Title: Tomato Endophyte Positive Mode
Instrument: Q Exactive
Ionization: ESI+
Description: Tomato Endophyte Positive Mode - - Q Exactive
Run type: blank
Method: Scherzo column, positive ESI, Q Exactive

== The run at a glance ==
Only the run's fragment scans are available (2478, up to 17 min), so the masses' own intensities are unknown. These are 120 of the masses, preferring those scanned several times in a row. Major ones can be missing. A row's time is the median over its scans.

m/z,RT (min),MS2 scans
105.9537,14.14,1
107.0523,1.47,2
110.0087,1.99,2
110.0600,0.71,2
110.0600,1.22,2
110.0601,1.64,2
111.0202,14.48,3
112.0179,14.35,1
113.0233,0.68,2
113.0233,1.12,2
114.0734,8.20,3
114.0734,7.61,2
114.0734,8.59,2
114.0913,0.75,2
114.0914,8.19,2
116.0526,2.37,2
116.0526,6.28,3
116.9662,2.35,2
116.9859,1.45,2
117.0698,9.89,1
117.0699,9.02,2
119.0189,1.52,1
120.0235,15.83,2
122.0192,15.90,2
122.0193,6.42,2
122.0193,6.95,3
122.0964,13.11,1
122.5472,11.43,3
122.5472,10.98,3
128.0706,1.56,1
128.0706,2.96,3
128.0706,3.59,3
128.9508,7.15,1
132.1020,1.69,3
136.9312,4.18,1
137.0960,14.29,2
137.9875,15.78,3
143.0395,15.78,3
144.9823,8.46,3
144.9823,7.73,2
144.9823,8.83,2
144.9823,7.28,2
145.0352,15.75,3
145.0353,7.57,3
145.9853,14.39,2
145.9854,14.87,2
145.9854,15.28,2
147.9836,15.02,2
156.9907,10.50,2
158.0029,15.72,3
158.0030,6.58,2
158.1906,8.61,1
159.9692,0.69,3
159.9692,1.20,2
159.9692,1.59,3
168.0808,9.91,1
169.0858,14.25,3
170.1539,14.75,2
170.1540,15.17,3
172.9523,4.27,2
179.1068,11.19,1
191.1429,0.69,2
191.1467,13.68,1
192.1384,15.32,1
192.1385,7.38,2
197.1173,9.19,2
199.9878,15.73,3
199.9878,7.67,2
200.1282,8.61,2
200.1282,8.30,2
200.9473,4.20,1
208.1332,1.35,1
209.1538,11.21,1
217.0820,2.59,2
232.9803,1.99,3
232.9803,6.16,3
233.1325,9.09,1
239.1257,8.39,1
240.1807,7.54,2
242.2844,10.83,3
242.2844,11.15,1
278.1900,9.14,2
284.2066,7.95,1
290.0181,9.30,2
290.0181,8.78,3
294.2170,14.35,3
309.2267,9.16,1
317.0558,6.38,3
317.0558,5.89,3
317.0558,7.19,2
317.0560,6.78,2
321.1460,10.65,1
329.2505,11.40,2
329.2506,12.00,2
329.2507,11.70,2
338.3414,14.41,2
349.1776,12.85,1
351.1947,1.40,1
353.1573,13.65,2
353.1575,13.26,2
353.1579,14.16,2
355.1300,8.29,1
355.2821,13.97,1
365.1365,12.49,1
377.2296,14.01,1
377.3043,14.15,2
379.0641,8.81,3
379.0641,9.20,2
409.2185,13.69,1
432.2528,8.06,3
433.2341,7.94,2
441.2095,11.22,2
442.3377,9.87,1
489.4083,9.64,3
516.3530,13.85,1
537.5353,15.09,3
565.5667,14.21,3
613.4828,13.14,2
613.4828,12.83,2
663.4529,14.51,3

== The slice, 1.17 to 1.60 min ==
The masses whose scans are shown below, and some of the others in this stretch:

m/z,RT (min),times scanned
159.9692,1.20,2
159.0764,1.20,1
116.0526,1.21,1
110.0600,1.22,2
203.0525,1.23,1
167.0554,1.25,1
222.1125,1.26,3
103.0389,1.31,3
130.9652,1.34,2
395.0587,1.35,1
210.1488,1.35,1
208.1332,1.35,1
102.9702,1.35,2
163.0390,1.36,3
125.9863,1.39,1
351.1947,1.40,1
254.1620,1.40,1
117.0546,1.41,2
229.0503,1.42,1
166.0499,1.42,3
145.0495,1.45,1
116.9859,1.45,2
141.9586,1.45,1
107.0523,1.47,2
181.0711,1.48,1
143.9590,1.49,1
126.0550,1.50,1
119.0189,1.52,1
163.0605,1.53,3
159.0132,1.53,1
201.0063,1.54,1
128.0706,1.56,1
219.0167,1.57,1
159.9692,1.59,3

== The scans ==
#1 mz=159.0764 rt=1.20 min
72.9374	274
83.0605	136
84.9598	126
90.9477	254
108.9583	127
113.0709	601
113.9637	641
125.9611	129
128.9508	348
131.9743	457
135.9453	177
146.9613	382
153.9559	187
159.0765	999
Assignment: The ion is C6H11N2O3+. Much of the strong signal is not assigned to this ion.

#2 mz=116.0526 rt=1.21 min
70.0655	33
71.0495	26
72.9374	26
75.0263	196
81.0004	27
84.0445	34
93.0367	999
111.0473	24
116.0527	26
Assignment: Probably not a sample metabolite as such: aluminium adduct ion, AlC3H9N2O+.

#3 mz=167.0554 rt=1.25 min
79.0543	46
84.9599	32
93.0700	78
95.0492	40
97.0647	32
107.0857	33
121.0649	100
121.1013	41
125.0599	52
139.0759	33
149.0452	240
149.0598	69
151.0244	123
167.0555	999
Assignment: Reads as siloxane background ion.

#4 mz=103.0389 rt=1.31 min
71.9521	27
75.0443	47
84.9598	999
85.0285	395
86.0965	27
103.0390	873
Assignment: Ion C4H7O3+, likely [M+H]+ of C4H6O3; structure open.

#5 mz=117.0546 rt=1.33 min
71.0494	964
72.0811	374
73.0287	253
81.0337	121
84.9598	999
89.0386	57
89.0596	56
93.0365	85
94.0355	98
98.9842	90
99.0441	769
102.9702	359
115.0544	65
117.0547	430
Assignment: The ion is C5H9O3+. This scan alone may not settle the call.
Assigned peaks:
  71.0494 C4H7O+ (CH2O2 lost)
  73.0287 C3H5O2+ (C2H4O lost)
  81.0337 C5H5O+ (2 H2O lost)
  89.0596 C4H9O2+ (CO lost)
  99.0441 C5H7O2+ (H2O lost)
  117.0547 precursor

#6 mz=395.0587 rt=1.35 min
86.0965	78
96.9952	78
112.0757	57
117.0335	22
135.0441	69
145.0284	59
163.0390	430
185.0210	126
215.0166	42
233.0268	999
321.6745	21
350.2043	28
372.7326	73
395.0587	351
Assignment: Tentatively 2-O-caffeoylglucaric acid, O=C(C=Cc1ccc(O)c(O)c1)OC(C(=O)O)C(O)C(O)C(O)C(=O)O (C15H16O11, [M+Na]+).
Assigned peaks:
  135.0441 C8H7O2+
  145.0284 C9H5O2+
  163.0390 C9H7O3+
  185.0210 C9H6NaO3+
  215.0166 C6H8NaO7+ (C9H8O4 lost)
  233.0268 C6H10NaO8+ (C9H6O3 lost)
  395.0587 precursor
Candidates for C15H16O11 [M+Na]+, with the chance of each:
  2-O-caffeoylglucaric acid, O=C(C=Cc1ccc(O)c(O)c1)OC(C(=O)O)C(O)C(O)C(O)C(=O)O (59%)
  O=C(C=Cc1ccc(O)c(O)c1)OC(=O)C(O)C(O)C(O)C(O)C(=O)O (4%)
  none of these (37%)

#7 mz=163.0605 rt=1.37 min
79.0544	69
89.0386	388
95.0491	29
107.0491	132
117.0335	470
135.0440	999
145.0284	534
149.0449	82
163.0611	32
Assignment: By mass alone: 149.0449 C5H9O5+. No formula scored well. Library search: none.

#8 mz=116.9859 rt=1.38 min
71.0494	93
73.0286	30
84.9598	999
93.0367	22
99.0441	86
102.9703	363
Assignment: Probably not a sample metabolite as such: calcium adduct ion, CaC2H5O3+.

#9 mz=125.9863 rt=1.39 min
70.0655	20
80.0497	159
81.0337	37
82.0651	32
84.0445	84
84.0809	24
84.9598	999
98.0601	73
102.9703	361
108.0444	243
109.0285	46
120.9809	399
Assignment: Probably not a sample metabolite as such: calcium adduct ion, CaC3H4NO2+.

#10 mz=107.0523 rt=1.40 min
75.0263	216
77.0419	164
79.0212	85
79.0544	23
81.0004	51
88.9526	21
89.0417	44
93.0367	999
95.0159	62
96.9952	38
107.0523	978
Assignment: Precursor loses CH2O to 77.0419, CH4O to 75.0263. Candidate ion formulas, none certain: C4H11OS+ 0.77. If right, neutral C4H10OS, [M+H]+. Assuming C4H11OS+: fragment formulas: 93.0367 C3H9OS+, 89.0417 C4H9S+, 79.0212 C2H7OS+, 77.0419 C3H9S+, 75.0263 C3H7S+. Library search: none.

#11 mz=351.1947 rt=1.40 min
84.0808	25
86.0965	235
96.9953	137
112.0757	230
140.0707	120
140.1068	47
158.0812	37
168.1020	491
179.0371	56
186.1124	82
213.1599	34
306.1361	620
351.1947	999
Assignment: Precursor loses C2H7N to 306.1361. By mass alone: 158.0812 C7H12NO3+, 140.1068 C8H14NO+, 140.0707 C7H10NO2+, 112.0757 C6H10NO+, 86.0965 C5H12N+. Commonly read as 86.0965 (leucine or isoleucine immonium), though other structures fit. No formula scored well. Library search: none.

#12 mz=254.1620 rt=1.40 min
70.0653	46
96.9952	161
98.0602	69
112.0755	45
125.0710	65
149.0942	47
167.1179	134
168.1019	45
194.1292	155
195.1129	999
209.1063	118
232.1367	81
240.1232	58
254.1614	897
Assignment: Tentatively Verpacamide A, NC(N)=NCCCC1NC(=O)C2CCCN2C1=O or a related isomer (C11H19N5O2, [M+H]+). Likely class: Carboxylic acids and derivatives.
Assigned peaks:
  70.0653 C4H8N+ (C7H12N4O2 lost)
  98.0602 C5H8NO+ (C6H12N4O lost)
  112.0755 C6H10NO+ (C5H10N4O lost)
  125.0710 C6H9N2O+ (C5H11N3O lost)
  167.1179 C9H15N2O+ (C2H5N3O lost)
  168.1019 C9H14NO2+ (C2H6N4 lost)
  194.1292 C10H16N3O+ (CH4N2O lost)
  195.1129 C10H15N2O2+ (CH5N3 lost)
  254.1614 precursor

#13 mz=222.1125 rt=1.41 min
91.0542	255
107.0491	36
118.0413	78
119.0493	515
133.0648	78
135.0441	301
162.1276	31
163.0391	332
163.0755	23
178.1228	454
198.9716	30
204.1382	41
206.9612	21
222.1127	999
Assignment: The ion is C12H16NO3+.
Assigned peaks:
  91.0542 C7H7+ (C5H9NO3 lost)
  107.0491 C7H7O+ (C5H9NO2 lost)
  118.0413 C8H6O+•
  119.0493 C8H7O+ (C4H9NO2 lost)
  133.0648 C9H9O+ (C3H7NO2 lost)
  135.0441 C8H7O2+ (C4H9NO lost)
  163.0391 C9H7O3+ (C3H9N lost)
  163.0755 C10H11O2+ (C2H5NO lost)
  178.1228 C11H16NO+ (CO2 lost)
  222.1127 precursor

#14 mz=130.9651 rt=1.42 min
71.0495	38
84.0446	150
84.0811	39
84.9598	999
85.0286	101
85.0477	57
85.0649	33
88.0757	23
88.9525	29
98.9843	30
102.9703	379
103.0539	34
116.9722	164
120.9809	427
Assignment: Reads as inorganic or metal-containing ion.

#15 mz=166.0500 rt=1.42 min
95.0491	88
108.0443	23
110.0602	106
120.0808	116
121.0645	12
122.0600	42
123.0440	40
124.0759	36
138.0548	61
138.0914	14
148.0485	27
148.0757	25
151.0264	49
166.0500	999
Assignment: Ion C8H8NO3+, likely [M+H]+ of C8H7NO3; structure open.
Assigned peaks:
  95.0491 C6H7O+ (C2HNO2 lost)
  108.0443 C6H6NO+ (C2H2O2 lost)
  110.0602 C6H8NO+ (C2O2 lost)
  122.0600 C7H8NO+ (CO2 lost)
  123.0440 C7H7O2+ (HNCO lost)
  138.0548 C7H8NO2+ (CO lost)
  151.0264 C7H5NO3+•
  166.0500 precursor
Candidates for C8H7NO3 [M+H]+, with the chance of each:
  Coixol, COc1ccc2nc(O)oc2c1 (45%)
  5-methoxy-3H-1,3-benzoxazol-2-one, COc1ccc2oc(=O)[nH]c2c1 (11%)
  none of these (44%)

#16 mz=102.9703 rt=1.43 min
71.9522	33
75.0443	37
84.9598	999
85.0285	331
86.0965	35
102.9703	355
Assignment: Precursor loses H2O to 84.9598. No formula scored well. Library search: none.

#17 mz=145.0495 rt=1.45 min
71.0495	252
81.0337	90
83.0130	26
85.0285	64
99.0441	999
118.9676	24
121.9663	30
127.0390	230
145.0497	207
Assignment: The ion is C6H9O4+.
Assigned peaks:
  71.0495 C4H7O+ (C2H2O3 lost)
  81.0337 C5H5O+ (CH2O2 + H2O lost)
  85.0285 C4H5O2+ (C2H4O2 lost)
  99.0441 C5H7O2+ (CH2O2 lost)
  127.0390 C6H7O3+ (H2O lost)
  145.0497 precursor

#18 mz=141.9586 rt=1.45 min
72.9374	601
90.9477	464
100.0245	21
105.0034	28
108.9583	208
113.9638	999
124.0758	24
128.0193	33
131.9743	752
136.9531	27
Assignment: Reads as inorganic or metal-containing ion.

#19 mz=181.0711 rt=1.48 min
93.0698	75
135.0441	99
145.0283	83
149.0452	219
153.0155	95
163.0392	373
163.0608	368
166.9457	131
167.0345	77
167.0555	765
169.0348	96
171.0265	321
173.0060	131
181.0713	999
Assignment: Best ion formula, uncertain: C6H13O6+. Another ion of the same compound would help confirm this.
Assigned peaks:
  149.0452 C5H9O5+ (CH4O lost)
  163.0608 C6H11O5+ (H2O lost)
  167.0555 C5H11O6+ (CH2 lost)
  181.0713 precursor

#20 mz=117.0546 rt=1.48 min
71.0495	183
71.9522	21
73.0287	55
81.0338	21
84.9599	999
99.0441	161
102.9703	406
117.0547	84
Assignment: The ion is C5H9O3+. Much of the strong signal is not assigned to this ion.

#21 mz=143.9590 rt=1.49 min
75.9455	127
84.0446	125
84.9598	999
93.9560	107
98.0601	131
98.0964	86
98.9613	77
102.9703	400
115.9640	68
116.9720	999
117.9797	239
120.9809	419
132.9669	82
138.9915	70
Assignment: Reads as inorganic or metal-containing ion.

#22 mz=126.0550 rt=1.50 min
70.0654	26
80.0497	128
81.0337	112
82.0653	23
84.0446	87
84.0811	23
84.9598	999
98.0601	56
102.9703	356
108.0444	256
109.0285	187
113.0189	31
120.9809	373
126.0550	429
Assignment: Ion C6H8NO2+, likely [M+H]+ of C6H7NO2; structure open. Much of the strong signal is not assigned to this ion.

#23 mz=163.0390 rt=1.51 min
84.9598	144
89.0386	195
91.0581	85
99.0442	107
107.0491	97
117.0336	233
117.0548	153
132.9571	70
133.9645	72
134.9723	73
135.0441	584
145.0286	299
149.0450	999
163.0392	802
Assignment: Ion C9H7O3+, likely [M+H]+ of C9H6O3; structure open.

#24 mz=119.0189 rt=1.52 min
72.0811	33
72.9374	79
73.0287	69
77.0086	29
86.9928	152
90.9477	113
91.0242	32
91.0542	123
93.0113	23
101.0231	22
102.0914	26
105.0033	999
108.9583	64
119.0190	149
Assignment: Probably not a sample metabolite as such: magnesium adduct ion, MgC2H7O4+.

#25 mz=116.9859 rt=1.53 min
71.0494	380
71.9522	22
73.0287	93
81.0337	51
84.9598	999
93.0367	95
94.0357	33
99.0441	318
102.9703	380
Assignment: Probably not a sample metabolite as such: calcium adduct ion, CaC2H5O3+.

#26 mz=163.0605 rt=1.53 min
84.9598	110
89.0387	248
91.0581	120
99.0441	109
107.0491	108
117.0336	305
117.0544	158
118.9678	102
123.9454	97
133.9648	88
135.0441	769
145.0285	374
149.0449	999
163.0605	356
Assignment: Best ion formula, uncertain: C6H11O5+. This scan alone may not settle the call.

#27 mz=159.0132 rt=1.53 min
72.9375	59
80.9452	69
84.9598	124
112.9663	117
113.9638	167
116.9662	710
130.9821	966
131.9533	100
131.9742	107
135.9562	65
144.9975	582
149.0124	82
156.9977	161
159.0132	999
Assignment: Reads as inorganic or metal-containing ion.

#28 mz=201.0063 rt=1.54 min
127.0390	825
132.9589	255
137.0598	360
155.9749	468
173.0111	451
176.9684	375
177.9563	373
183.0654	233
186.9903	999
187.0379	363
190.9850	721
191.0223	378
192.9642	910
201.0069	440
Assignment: Precursor loses CO to 173.0111. No formula scored well. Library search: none.

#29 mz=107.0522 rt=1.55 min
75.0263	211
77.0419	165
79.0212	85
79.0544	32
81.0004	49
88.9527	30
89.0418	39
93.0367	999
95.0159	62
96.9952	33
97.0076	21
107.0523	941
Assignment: Precursor loses CH2O to 77.0419, CH4O to 75.0263. Candidate ion formulas, none certain: C4H11OS+ 0.73. If right, neutral C4H10OS, [M+H]+. Assuming C4H11OS+: assigned ions: 93.0367 C3H9OS+, 79.0212 C2H7OS+, 77.0419 C3H9S+, 75.0263 C3H7S+. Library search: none.

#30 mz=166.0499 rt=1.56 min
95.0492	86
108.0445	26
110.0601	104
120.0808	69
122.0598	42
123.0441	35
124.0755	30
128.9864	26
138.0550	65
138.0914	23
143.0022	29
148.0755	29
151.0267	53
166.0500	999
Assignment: Ion C8H8NO3+, likely [M+H]+ of C8H7NO3; structure open.
Assigned peaks:
  95.0492 C6H7O+ (C2HNO2 lost)
  108.0445 C6H6NO+ (C2H2O2 lost)
  110.0601 C6H8NO+ (C2O2 lost)
  122.0598 C7H8NO+ (CO2 lost)
  123.0441 C7H7O2+ (HNCO lost)
  138.0550 C7H8NO2+ (CO lost)
  151.0267 C7H5NO3+•
  166.0500 precursor
Candidates for C8H7NO3 [M+H]+, with the chance of each:
  Coixol, COc1ccc2nc(O)oc2c1 (44%)
  5-methoxy-3H-1,3-benzoxazol-2-one, COc1ccc2oc(=O)[nH]c2c1 (11%)
  none of these (45%)

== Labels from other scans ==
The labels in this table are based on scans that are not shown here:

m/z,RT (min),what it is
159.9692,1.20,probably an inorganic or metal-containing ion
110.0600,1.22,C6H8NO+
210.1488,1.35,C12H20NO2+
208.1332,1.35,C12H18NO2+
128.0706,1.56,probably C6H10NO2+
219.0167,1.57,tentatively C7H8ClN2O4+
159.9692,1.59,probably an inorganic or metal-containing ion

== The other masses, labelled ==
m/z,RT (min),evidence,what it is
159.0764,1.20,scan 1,probably C6H11N2O3+ (the spectrum may be mixed)
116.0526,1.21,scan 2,probably an aluminium adduct ion
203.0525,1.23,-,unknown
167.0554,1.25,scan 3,probably a siloxane background ion
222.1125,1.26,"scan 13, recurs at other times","C12H16NO3+ (perhaps background, or a peak's tail)"
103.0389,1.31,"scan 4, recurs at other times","probably C4H6O3 [M+H]+ (perhaps background, or a peak's tail)"
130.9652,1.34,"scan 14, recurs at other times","probably an inorganic or metal-containing ion (perhaps background, or a peak's tail)"
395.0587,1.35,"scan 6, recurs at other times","tentatively 2-O-caffeoylglucaric acid, C15H16O11 [M+Na]+ (perhaps background, or a peak's tail)"
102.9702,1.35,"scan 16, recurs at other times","unknown (perhaps background, or a peak's tail)"
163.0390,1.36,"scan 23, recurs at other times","probably C9H6O3 [M+H]+ (perhaps background, or a peak's tail)"
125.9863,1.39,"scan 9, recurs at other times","probably a calcium adduct ion (perhaps background, or a peak's tail)"
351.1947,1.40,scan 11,unknown
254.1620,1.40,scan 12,"tentatively Verpacamide A or an isomer, C11H19N5O2 [M+H]+"
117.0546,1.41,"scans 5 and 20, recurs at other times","probably C5H9O3+ (perhaps background, or a peak's tail)"
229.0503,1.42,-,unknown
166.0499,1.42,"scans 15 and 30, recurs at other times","probably C8H7NO3 [M+H]+ (perhaps background, or a peak's tail)"
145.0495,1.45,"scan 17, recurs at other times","C6H9O4+ (perhaps background, or a peak's tail)"
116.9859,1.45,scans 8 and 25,probably a calcium adduct ion
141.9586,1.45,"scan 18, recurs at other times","probably an inorganic or metal-containing ion (perhaps background, or a peak's tail)"
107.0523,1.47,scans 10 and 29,unknown
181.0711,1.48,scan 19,tentatively C6H13O6+
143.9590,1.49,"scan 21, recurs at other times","probably an inorganic or metal-containing ion (perhaps background, or a peak's tail)"
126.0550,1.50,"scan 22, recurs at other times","probably C6H7NO2 [M+H]+ (the spectrum may be mixed) (perhaps background, or a peak's tail)"
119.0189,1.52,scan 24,probably a magnesium adduct ion
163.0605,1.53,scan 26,tentatively C6H11O5+
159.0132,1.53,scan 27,probably an inorganic or metal-containing ion
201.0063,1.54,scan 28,unknown